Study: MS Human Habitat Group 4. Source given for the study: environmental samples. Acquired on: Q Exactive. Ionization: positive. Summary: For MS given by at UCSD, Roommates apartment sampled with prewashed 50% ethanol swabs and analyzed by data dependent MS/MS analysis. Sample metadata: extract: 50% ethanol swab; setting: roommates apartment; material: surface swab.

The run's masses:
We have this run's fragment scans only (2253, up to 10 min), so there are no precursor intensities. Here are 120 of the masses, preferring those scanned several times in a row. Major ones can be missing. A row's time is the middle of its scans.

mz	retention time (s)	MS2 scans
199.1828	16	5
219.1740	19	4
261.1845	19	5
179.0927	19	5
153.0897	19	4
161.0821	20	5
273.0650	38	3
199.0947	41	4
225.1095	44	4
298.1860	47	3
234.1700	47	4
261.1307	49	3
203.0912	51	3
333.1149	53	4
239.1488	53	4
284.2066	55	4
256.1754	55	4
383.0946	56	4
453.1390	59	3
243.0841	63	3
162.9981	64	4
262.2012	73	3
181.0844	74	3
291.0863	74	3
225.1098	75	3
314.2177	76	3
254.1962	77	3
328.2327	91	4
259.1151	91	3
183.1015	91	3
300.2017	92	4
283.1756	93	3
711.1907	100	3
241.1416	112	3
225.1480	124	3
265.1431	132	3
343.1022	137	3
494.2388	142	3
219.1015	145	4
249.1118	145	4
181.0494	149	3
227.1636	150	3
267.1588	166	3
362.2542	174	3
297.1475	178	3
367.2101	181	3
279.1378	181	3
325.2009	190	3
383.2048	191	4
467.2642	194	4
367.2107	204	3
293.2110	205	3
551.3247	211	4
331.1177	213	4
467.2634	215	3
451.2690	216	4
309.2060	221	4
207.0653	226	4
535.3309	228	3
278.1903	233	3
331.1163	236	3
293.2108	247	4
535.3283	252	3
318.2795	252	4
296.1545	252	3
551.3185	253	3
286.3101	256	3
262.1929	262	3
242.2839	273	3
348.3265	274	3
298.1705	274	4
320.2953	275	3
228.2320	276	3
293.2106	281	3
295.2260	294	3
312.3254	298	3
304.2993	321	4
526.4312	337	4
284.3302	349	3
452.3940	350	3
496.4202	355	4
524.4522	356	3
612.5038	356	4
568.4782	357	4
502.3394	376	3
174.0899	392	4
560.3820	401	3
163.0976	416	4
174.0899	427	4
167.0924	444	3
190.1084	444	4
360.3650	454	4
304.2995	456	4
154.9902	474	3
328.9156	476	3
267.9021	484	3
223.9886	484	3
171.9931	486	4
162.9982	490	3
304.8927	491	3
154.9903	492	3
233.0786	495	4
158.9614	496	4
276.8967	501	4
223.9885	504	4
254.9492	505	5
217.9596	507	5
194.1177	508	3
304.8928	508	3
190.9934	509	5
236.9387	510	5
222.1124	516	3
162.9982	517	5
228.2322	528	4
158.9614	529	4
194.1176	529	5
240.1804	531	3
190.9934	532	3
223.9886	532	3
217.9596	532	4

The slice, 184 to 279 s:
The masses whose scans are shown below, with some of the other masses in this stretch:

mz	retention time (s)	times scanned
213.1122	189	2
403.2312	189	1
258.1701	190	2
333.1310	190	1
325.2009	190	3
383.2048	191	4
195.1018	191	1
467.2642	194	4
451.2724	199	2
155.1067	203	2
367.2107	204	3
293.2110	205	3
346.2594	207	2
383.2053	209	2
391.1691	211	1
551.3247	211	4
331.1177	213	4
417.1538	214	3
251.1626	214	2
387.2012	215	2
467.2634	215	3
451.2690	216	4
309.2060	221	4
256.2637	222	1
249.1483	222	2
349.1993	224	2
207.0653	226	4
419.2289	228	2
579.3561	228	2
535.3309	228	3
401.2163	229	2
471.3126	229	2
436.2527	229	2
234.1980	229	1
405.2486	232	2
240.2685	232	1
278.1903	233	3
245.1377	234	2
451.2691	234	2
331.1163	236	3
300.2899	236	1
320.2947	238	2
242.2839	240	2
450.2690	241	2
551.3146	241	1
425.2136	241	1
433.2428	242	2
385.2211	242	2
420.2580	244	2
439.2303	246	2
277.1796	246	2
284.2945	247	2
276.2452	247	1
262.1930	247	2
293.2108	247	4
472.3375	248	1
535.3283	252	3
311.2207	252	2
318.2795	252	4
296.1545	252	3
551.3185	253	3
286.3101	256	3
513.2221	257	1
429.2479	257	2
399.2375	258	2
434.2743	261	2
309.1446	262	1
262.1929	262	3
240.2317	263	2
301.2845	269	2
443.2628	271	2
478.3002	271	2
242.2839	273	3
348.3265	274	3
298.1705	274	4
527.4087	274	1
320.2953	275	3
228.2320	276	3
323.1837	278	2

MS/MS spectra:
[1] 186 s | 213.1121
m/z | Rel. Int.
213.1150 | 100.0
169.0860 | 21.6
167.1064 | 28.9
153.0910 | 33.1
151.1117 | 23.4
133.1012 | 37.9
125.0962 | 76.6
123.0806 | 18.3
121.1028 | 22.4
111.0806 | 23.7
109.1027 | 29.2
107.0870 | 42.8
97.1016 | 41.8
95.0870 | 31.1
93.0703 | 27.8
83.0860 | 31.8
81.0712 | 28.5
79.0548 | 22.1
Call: Neutral losses: CH2O2 to 167.1064, C2H4O2 to 153.0910, C5H8O4 to 81.0712. By mass alone: 151.1117 C10H15O+, 125.0962 C8H13O+, 123.0806 C8H11O+, 111.0806 C7H11O+, 97.1016 C7H13+, 93.0703 C7H9+, 83.0860 C6H11+, 79.0548 C6H7+.

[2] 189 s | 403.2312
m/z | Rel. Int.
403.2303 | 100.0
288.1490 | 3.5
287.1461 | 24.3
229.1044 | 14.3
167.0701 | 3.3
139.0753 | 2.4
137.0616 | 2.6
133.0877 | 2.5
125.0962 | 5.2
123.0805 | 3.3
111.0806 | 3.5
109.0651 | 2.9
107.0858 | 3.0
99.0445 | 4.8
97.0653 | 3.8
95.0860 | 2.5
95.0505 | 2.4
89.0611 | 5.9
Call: By mass alone: 125.0962 C8H13O+, 123.0805 C8H11O+, 111.0806 C7H11O+, 109.0651 C7H9O+, 107.0858 C8H11+, 99.0445 C5H7O2+, 97.0653 C6H9O+, 95.0860 C7H11+.

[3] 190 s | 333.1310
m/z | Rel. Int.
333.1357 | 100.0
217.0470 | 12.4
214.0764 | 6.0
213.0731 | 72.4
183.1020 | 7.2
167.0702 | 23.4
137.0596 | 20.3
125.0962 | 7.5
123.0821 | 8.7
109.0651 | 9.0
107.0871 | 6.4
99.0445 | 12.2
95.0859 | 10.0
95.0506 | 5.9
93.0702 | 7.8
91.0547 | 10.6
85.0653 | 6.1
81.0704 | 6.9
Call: By mass alone: 125.0962 C8H13O+, 109.0651 C7H9O+, 99.0445 C5H7O2+, 95.0859 C7H11+, 93.0702 C7H9+, 91.0547 C7H7+, 85.0653 C5H9O+, 81.0704 C6H9+. Ranked ion formulas (unconfirmed): C16H22NaO6+ 0.09.

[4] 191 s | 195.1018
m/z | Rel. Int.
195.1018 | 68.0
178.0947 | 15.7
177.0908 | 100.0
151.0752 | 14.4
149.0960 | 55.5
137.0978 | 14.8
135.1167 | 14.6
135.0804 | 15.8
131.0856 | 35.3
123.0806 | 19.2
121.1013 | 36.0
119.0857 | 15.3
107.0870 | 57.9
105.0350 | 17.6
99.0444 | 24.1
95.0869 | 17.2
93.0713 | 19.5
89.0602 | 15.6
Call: Ion C11H15O3+, likely [M+H]+ of C11H14O3; structure open. Estimated probability 0.89.
Ranked candidates for C11H14O3 [M+H]+:
- Dehydrololiolide, (R)-, CC1(C)CC(=O)CC2(C)OC(=O)C=C12 0.26
- none of these 0.74
Peak assignments:
- 195.1018: C11H15O3+ precursor
- 177.0908: C11H13O2+ (loss of H2O)
- 151.0752: C9H11O2+ (loss of C2H4O)
- 149.0960: C10H13O+ (loss of CH2O2)
- 135.0804: C9H11O+ (loss of C2H4O2)
- 131.0856: C10H11+ (loss of CH2O2 + H2O)
- 123.0806: C8H11O+ (loss of C3H4O2)
- 121.1013: C9H13+ (loss of C2H2O3)
- 119.0857: C9H11+ (loss of C2H4O3)
- 99.0444: C5H7O2+ (loss of C6H8O)

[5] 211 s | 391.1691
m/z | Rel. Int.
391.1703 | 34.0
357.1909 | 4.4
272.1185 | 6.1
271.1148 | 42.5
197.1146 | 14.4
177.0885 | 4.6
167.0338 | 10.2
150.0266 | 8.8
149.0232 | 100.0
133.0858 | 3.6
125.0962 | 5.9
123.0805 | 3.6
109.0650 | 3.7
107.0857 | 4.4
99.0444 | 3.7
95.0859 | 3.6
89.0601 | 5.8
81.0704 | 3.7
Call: By mass alone: 125.0962 C8H13O+, 89.0601 C4H9O2+.

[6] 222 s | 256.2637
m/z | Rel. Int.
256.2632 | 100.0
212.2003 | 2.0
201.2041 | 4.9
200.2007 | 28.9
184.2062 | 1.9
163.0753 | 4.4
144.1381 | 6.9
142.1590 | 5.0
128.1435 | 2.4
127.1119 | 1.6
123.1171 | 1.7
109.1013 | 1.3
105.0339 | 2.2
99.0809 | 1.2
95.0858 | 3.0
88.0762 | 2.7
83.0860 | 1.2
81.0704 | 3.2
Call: Ion C16H34NO+, likely [M+H]+ of C16H33NO; structure open. Estimated probability 0.76.
Peak assignments:
- 256.2632: C16H34NO+ precursor
- 212.2003: C13H26NO+ (loss of C3H8)
- 200.2007: C12H26NO+ (loss of C4H8)
- 184.2062: C12H26N+ (loss of C4H8O)
- 144.1381: C8H18NO+ (loss of C8H16)
- 142.1590: C9H20N+ (loss of C7H14O)
- 128.1435: C8H18N+ (loss of C8H16O)
- 127.1119: C8H15O+ (loss of C8H19N)
- 123.1171: C9H15+
- 109.1013: C8H13+
- 99.0809: C6H11O+ (loss of C10H23N)
- 95.0858: C7H11+
- 88.0762: C4H10NO+ (loss of C12H24)
- 83.0860: C6H11+ (loss of C10H23NO)
- 81.0704: C6H9+

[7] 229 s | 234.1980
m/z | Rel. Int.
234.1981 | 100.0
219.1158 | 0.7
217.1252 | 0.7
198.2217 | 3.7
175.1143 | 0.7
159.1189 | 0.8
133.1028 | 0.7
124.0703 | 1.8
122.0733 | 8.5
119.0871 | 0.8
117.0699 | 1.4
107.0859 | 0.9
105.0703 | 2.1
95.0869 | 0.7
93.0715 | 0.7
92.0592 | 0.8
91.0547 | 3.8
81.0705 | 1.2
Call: Neutral losses: HCl to 198.2217. By mass alone: 117.0699 C9H9+, 107.0859 C8H11+, 105.0703 C8H9+, 91.0547 C7H7+, 81.0705 C6H9+.

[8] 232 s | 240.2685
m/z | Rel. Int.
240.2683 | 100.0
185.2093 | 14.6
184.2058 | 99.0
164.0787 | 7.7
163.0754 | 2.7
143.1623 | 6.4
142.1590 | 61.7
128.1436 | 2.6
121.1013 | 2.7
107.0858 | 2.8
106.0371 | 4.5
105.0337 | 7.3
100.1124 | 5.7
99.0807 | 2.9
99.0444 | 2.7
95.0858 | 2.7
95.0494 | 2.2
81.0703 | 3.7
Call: Ion C16H34N+, likely [M]+ of C16H34N; structure open. Estimated probability 0.89. Class: Organonitrogen compounds.
Ranked candidates for C16H34N [M]+:
- [(E)-but-2-enyl]-tributylazanium, CC=CC[N+](CCCC)(CCCC)CCCC 0.28
- tributyl(2-methylprop-2-enyl)azanium, C=C(C)C[N+](CCCC)(CCCC)CCCC 0.16
- none of these 0.56
Peak assignments:
- 240.2683: C16H34N+ precursor
- 184.2058: C12H26N+ (loss of C4H8)
- 142.1590: C9H20N+ (loss of C7H14)
- 100.1124: C6H14N+ (loss of C10H20)

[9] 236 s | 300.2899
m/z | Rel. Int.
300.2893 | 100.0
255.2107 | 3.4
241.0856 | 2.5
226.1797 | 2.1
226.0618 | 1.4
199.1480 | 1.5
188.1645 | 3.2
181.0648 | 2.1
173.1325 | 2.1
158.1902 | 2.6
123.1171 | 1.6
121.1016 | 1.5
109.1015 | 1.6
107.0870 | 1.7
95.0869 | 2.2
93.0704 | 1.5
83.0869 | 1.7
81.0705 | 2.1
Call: Best ion formula, uncertain: C18H38NO2+.

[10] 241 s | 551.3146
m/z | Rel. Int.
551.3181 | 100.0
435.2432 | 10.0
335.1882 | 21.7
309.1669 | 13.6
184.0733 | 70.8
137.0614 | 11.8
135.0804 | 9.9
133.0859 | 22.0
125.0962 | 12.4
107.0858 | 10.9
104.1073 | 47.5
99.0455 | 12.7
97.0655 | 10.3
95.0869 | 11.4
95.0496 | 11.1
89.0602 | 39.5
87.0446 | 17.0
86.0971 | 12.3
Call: By mass alone: 135.0804 C9H11O+, 125.0962 C8H13O+, 107.0858 C8H11+, 104.1073 C5H14NO+, 97.0655 C6H9O+, 95.0496 C6H7O+, 89.0602 C4H9O2+, 87.0446 C4H7O2+, 86.0971 C5H12N+.

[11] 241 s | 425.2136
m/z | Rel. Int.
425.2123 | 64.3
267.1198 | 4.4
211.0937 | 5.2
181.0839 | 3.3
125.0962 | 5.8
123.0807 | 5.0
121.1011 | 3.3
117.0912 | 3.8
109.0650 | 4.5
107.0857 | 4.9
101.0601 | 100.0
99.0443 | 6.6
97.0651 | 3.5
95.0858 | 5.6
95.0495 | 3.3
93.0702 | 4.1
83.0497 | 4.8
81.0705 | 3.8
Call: By mass alone: 125.0962 C8H13O+, 101.0601 C5H9O2+, 99.0443 C5H7O2+, 95.0858 C7H11+. Ranked ion formulas (unconfirmed): C20H34NaO8+ 0.18.

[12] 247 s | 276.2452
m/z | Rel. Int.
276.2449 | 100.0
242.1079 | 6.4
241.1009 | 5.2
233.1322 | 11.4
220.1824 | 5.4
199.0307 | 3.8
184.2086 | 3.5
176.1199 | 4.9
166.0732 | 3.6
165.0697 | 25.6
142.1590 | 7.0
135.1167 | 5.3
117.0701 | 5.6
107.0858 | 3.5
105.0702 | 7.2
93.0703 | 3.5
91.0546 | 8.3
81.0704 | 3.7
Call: Neutral losses: C4H8 to 220.1824. By mass alone: 142.1590 C9H20N+, 135.1167 C10H15+, 117.0701 C9H9+, 107.0858 C8H11+, 105.0702 C8H9+, 93.0703 C7H9+, 91.0546 C7H7+, 81.0704 C6H9+.

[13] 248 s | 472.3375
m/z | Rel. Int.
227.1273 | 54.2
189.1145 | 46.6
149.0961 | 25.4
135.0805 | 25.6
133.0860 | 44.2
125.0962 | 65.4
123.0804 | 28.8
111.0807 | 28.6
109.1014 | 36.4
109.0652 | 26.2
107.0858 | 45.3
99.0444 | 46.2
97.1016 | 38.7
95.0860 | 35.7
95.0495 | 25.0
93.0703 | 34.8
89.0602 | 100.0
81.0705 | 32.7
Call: By mass alone: 149.0961 C10H13O+, 135.0805 C9H11O+, 125.0962 C8H13O+, 123.0804 C8H11O+, 111.0807 C7H11O+, 109.1014 C8H13+, 109.0652 C7H9O+, 107.0858 C8H11+, 99.0444 C5H7O2+, 97.1016 C7H13+, 95.0860 C7H11+, 95.0495 C6H7O+, 93.0703 C7H9+, 89.0602 C4H9O2+, 81.0705 C6H9+. Ranked ion formulas (unconfirmed): C24H46N3O6+ 0.35.

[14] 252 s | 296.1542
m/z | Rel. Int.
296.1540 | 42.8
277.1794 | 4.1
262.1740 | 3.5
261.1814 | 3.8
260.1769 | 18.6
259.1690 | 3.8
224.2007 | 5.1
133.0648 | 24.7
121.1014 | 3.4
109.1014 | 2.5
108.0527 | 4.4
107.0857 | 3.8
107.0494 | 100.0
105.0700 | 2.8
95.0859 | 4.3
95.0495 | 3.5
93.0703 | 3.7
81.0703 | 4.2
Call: Neutral losses: HCl to 260.1769. By mass alone: 107.0494 C7H7O+.

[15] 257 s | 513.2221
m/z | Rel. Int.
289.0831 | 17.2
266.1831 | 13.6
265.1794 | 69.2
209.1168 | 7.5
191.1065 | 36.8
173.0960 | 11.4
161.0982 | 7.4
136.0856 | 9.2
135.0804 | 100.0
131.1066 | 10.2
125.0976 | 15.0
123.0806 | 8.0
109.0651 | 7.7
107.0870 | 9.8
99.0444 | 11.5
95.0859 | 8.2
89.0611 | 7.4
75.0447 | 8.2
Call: By mass alone: 135.0804 C9H11O+, 131.1066 C7H15O2+, 123.0806 C8H11O+, 109.0651 C7H9O+, 99.0444 C5H7O2+, 95.0859 C7H11+, 75.0447 C3H7O2+.

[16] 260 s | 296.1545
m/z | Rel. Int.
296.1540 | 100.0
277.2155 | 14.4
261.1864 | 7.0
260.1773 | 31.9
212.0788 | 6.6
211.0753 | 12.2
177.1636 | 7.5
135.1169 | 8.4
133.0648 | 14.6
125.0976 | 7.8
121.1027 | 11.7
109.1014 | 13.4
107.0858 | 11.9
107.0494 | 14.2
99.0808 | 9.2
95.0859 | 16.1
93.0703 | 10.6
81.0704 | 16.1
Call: Neutral losses: HCl to 260.1773. By mass alone: 109.1014 C8H13+, 107.0858 C8H11+, 107.0494 C7H7O+, 99.0808 C6H11O+, 95.0859 C7H11+, 93.0703 C7H9+, 81.0704 C6H9+.

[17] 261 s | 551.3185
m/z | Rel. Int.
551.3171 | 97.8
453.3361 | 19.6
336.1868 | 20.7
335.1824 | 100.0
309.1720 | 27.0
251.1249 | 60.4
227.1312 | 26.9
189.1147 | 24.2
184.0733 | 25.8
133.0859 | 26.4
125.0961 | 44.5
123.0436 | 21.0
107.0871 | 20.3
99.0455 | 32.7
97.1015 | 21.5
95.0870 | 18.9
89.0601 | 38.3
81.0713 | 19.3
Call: By mass alone: 125.0961 C8H13O+, 97.1015 C7H13+, 89.0601 C4H9O2+.

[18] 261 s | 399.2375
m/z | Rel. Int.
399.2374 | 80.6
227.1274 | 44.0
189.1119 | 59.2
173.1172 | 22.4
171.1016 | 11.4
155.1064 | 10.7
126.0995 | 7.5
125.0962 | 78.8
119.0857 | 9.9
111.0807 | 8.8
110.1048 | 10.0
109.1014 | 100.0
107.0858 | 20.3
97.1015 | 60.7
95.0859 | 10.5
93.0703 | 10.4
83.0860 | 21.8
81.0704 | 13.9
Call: Ion C21H35O7+, likely [M+H]+ of C21H34O7; structure open. Estimated probability 0.73.
Peak assignments:
- 399.2374: C21H35O7+ precursor
- 227.1274: C12H19O4+ (loss of C9H16O3)
- 189.1119: C9H17O4+
- 173.1172: C9H17O3+
- 171.1016: C9H15O3+
- 155.1064: C9H15O2+
- 125.0962: C8H13O+
- 119.0857: C9H11+
- 111.0807: C7H11O+
- 109.1014: C8H13+
- 107.0858: C8H11+
- 97.1015: C7H13+
- 95.0859: C7H11+
- 93.0703: C7H9+
- 83.0860: C6H11+
- 81.0704: C6H9+

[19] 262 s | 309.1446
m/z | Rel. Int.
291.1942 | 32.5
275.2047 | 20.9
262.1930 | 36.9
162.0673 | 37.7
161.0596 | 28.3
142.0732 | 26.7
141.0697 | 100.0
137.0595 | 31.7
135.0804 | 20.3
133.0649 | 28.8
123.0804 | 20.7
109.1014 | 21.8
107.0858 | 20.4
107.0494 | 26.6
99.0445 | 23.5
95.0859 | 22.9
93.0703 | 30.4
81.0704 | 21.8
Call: By mass alone: 141.0697 C11H9+, 135.0804 C9H11O+, 123.0804 C8H11O+, 109.1014 C8H13+, 107.0858 C8H11+, 107.0494 C7H7O+, 99.0445 C5H7O2+, 95.0859 C7H11+, 93.0703 C7H9+, 81.0704 C6H9+.

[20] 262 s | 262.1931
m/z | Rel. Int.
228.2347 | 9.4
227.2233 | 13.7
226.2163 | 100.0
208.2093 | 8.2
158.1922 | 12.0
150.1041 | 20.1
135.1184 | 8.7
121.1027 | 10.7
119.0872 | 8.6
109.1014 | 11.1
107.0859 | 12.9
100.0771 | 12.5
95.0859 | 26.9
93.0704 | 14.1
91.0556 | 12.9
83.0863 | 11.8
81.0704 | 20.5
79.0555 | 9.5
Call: Neutral losses: HCl to 226.2163. By mass alone: 109.1014 C8H13+, 107.0859 C8H11+, 95.0859 C7H11+, 93.0704 C7H9+, 81.0704 C6H9+.

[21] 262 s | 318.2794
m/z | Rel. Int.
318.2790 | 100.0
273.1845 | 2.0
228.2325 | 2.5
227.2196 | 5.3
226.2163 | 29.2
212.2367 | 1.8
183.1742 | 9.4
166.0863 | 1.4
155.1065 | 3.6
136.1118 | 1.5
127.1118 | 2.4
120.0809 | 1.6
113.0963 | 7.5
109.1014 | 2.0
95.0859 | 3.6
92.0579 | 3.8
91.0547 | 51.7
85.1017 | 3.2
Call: Ion C21H36NO+, likely [M]+ of C21H36NO; structure open. Estimated probability 0.87.
Ranked candidates for C21H36NO [M]+:
- CC(=O)CCCCCCCCCC[N+](C)(C)Cc1ccccc1 (in silico) 0.10
- none of these 0.90
Peak assignments:
- 318.2790: C21H36NO+ precursor
- 228.2325: C14H30NO+ (loss of C7H6)
- 226.2163: C14H28NO+ (loss of C7H8)
- 183.1742: C12H23O+ (loss of C9H13N)
- 127.1118: C8H15O+ (loss of C13H21N)
- 113.0963: C7H13O+
- 95.0859: C7H11+
- 91.0547: C7H7+
- 85.1017: C6H13+

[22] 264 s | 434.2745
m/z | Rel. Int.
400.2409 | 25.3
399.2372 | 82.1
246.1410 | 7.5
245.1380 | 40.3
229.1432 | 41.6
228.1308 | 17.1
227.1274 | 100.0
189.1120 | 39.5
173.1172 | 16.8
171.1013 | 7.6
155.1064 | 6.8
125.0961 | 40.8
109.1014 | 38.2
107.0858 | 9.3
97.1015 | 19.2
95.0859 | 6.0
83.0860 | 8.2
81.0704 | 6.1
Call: Ion C21H40NO8+, likely [M+NH4]+ of C21H36O8; structure open. Estimated probability 0.99.
Peak assignments:
- 399.2372: C21H35O7+ (loss of H2O + NH3)
- 245.1380: C12H21O5+ (loss of C9H19NO3)
- 229.1432: C12H21O4+
- 227.1274: C12H19O4+
- 189.1120: C9H17O4+
- 173.1172: C9H17O3+
- 171.1013: C9H15O3+
- 155.1064: C9H15O2+
- 125.0961: C8H13O+
- 109.1014: C8H13+
- 107.0858: C8H11+
- 97.1015: C7H13+
- 95.0859: C7H11+
- 83.0860: C6H11+
- 81.0704: C6H9+

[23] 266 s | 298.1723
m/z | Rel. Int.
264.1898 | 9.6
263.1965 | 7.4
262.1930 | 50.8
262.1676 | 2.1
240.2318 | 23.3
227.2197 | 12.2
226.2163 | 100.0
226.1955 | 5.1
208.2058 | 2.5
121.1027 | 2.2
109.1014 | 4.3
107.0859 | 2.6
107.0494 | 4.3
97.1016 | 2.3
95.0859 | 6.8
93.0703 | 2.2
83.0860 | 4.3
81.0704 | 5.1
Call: By mass alone: 95.0859 C7H11+, 81.0704 C6H9+.

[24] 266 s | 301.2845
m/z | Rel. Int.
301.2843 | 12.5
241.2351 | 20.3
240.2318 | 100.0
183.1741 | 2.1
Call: [M+H]+ of C17H36N2O2; probably lauramidopropyl dimethylamine oxide, CCCCCCCCCCCC(=O)NCCC[N+](C)(C)[O-] or a near isomer. Estimated probability 0.76. Class: Fatty Acyls.
Peak assignments:
- 301.2843: C17H37N2O2+ precursor
- 240.2318: C15H30NO+ (loss of C2H7NO)

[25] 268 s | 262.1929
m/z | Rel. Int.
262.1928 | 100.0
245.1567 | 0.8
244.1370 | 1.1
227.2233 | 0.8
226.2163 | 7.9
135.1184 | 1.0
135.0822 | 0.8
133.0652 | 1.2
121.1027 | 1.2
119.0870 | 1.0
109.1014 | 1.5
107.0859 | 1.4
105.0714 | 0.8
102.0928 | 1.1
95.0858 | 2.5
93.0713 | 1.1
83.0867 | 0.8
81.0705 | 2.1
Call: Neutral losses: HCl to 226.2163. By mass alone: 109.1014 C8H13+, 107.0859 C8H11+, 95.0858 C7H11+, 81.0705 C6H9+.

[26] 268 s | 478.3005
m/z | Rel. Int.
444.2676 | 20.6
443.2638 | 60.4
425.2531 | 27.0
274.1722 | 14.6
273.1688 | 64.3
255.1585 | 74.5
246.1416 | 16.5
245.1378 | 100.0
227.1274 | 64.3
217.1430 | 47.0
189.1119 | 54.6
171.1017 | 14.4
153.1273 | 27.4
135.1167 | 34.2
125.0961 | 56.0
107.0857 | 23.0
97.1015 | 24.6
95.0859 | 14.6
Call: Best ion formula, uncertain: C23H44NO9+.
Peak assignments:
- 443.2638: C23H39O8+ (loss of H2O + NH3)
- 425.2531: C23H37O7+ (loss of 2 H2O + NH3)
- 273.1688: C14H25O5+
- 255.1585: C14H23O4+
- 245.1378: C12H21O5+
- 227.1274: C12H19O4+
- 217.1430: C11H21O4+
- 189.1119: C9H17O4+
- 171.1017: C9H15O3+
- 153.1273: C10H17O+
- 135.1167: C10H15+
- 125.0961: C8H13O+
- 107.0857: C8H11+
- 97.1015: C7H13+
- 95.0859: C7H11+

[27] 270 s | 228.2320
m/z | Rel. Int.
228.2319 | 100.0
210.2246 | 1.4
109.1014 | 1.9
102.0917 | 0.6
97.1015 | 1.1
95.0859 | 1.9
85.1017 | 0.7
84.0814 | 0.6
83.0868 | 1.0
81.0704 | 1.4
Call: Best ion formula, uncertain: C14H30NO+. Estimated probability 0.79.
Ranked candidates for C14H29NO [M+H]+:
- NN-Dimethyllauramide, CCCCCCCCCCCC(=O)N(C)C 0.07
- Tetradecanamide, CCCCCCCCCCCCCC(N)=O 0.04
- none of these 0.89
Peak assignments:
- 228.2319: C14H30NO+ precursor
- 109.1014: C8H13+
- 102.0917: C5H12NO+ (loss of C9H18)
- 97.1015: C7H13+ (loss of C7H17NO)
- 95.0859: C7H11+
- 85.1017: C6H13+ (loss of C8H17NO)
- 84.0814: C5H10N+ (loss of C9H20O)
- 81.0704: C6H9+

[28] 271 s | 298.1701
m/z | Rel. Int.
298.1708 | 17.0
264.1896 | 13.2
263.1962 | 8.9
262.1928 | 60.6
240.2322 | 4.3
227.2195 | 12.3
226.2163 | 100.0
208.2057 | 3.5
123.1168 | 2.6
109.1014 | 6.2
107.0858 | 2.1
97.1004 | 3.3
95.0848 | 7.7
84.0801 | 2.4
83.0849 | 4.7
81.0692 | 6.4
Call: Neutral losses: HCl to 262.1928. By mass alone: 109.1014 C8H13+, 81.0692 C6H9+.

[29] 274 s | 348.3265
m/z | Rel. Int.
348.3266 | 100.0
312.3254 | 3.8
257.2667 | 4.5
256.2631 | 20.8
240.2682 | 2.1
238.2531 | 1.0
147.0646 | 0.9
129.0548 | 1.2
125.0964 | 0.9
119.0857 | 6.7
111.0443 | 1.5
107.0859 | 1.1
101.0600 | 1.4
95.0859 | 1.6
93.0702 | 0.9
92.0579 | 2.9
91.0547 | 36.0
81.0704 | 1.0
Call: Ion C23H42NO+, likely [M]+ of C23H42NO; structure open. Estimated probability 0.77. Class: Benzene and substituted derivatives.
Peak assignments:
- 348.3266: C23H42NO+ precursor
- 256.2631: C16H34NO+ (loss of C7H8)
- 240.2682: C16H34N+ (loss of C7H8O)
- 119.0857: C9H11+
- 95.0859: C7H11+
- 91.0547: C7H7+

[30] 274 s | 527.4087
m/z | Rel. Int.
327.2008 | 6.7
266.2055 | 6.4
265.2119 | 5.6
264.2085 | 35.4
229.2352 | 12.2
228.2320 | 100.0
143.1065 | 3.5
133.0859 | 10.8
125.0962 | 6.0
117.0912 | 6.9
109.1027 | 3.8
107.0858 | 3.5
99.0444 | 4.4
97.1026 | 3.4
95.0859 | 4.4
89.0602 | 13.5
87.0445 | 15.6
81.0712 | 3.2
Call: By mass alone: 125.0962 C8H13O+, 117.0912 C6H13O2+, 89.0602 C4H9O2+, 87.0445 C4H7O2+.

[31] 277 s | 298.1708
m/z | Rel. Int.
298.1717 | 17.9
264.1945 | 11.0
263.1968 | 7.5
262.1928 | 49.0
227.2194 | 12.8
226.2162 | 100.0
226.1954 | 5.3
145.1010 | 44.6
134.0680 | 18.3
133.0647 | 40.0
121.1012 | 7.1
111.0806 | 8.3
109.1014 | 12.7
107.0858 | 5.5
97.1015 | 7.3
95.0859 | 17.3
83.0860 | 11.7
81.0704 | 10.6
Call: By mass alone: 97.1015 C7H13+, 95.0859 C7H11+, 83.0860 C6H11+, 81.0704 C6H9+.

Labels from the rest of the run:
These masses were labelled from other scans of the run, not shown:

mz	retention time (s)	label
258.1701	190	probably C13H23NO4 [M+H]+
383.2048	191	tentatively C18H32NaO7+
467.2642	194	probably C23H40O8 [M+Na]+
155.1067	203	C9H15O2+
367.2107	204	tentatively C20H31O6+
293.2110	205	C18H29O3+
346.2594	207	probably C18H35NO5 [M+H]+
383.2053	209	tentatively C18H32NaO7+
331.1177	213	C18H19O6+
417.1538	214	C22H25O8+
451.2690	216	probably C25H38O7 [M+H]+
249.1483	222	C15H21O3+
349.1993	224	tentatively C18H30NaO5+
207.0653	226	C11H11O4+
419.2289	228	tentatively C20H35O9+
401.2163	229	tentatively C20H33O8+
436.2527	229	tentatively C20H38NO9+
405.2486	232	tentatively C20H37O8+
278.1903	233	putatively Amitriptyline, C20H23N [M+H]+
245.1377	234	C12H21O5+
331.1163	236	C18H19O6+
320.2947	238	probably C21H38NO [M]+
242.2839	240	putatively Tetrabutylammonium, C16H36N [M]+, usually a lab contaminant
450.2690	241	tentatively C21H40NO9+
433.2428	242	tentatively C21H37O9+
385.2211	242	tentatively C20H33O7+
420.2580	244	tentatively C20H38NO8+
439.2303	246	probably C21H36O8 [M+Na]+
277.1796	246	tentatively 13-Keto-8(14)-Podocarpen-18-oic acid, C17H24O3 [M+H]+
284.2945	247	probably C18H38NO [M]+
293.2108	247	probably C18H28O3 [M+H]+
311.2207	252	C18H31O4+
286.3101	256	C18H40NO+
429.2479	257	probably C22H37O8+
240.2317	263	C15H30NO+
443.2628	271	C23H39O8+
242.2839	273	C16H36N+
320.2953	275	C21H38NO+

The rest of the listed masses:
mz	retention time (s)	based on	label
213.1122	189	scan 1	unassigned
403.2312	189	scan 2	unassigned
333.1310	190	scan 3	unassigned
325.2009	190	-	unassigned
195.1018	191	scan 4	probably C11H14O3 [M+H]+
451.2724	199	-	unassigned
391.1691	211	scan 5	unassigned
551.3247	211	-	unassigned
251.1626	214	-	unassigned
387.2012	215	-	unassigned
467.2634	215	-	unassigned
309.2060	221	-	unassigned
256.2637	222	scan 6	probably C16H33NO [M+H]+
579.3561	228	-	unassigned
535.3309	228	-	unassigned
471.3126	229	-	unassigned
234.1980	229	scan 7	unassigned
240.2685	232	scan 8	probably C16H34N [M]+
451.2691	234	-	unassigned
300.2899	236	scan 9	tentatively C18H38NO2+
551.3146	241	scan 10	unassigned
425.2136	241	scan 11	unassigned
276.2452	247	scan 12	unassigned
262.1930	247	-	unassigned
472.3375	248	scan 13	unassigned
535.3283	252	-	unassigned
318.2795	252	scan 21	probably C21H36NO [M]+
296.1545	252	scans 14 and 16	unassigned
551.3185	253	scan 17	unassigned
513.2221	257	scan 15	unassigned
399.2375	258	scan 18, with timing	probably [M+H-H2O]+ of the molecule that gives 434.2743 (C21H36O8)
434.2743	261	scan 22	probably C21H36O8 [M+NH4]+
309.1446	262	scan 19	unassigned
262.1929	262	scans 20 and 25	unassigned
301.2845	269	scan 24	likely lauramidopropyl dimethylamine oxide or an isomer, C17H36N2O2 [M+H]+, usually a lab contaminant
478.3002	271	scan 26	tentatively C23H44NO9+
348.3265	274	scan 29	probably C23H42NO [M]+
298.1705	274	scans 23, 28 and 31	unassigned
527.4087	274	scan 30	unassigned
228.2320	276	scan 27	tentatively C14H30NO+
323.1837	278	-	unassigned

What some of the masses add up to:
- At 261 s, 2 masses probably come from one molecule, C21H36O8: 434.2743 [M+NH4]+ and 399.2375 [M+H-H2O]+.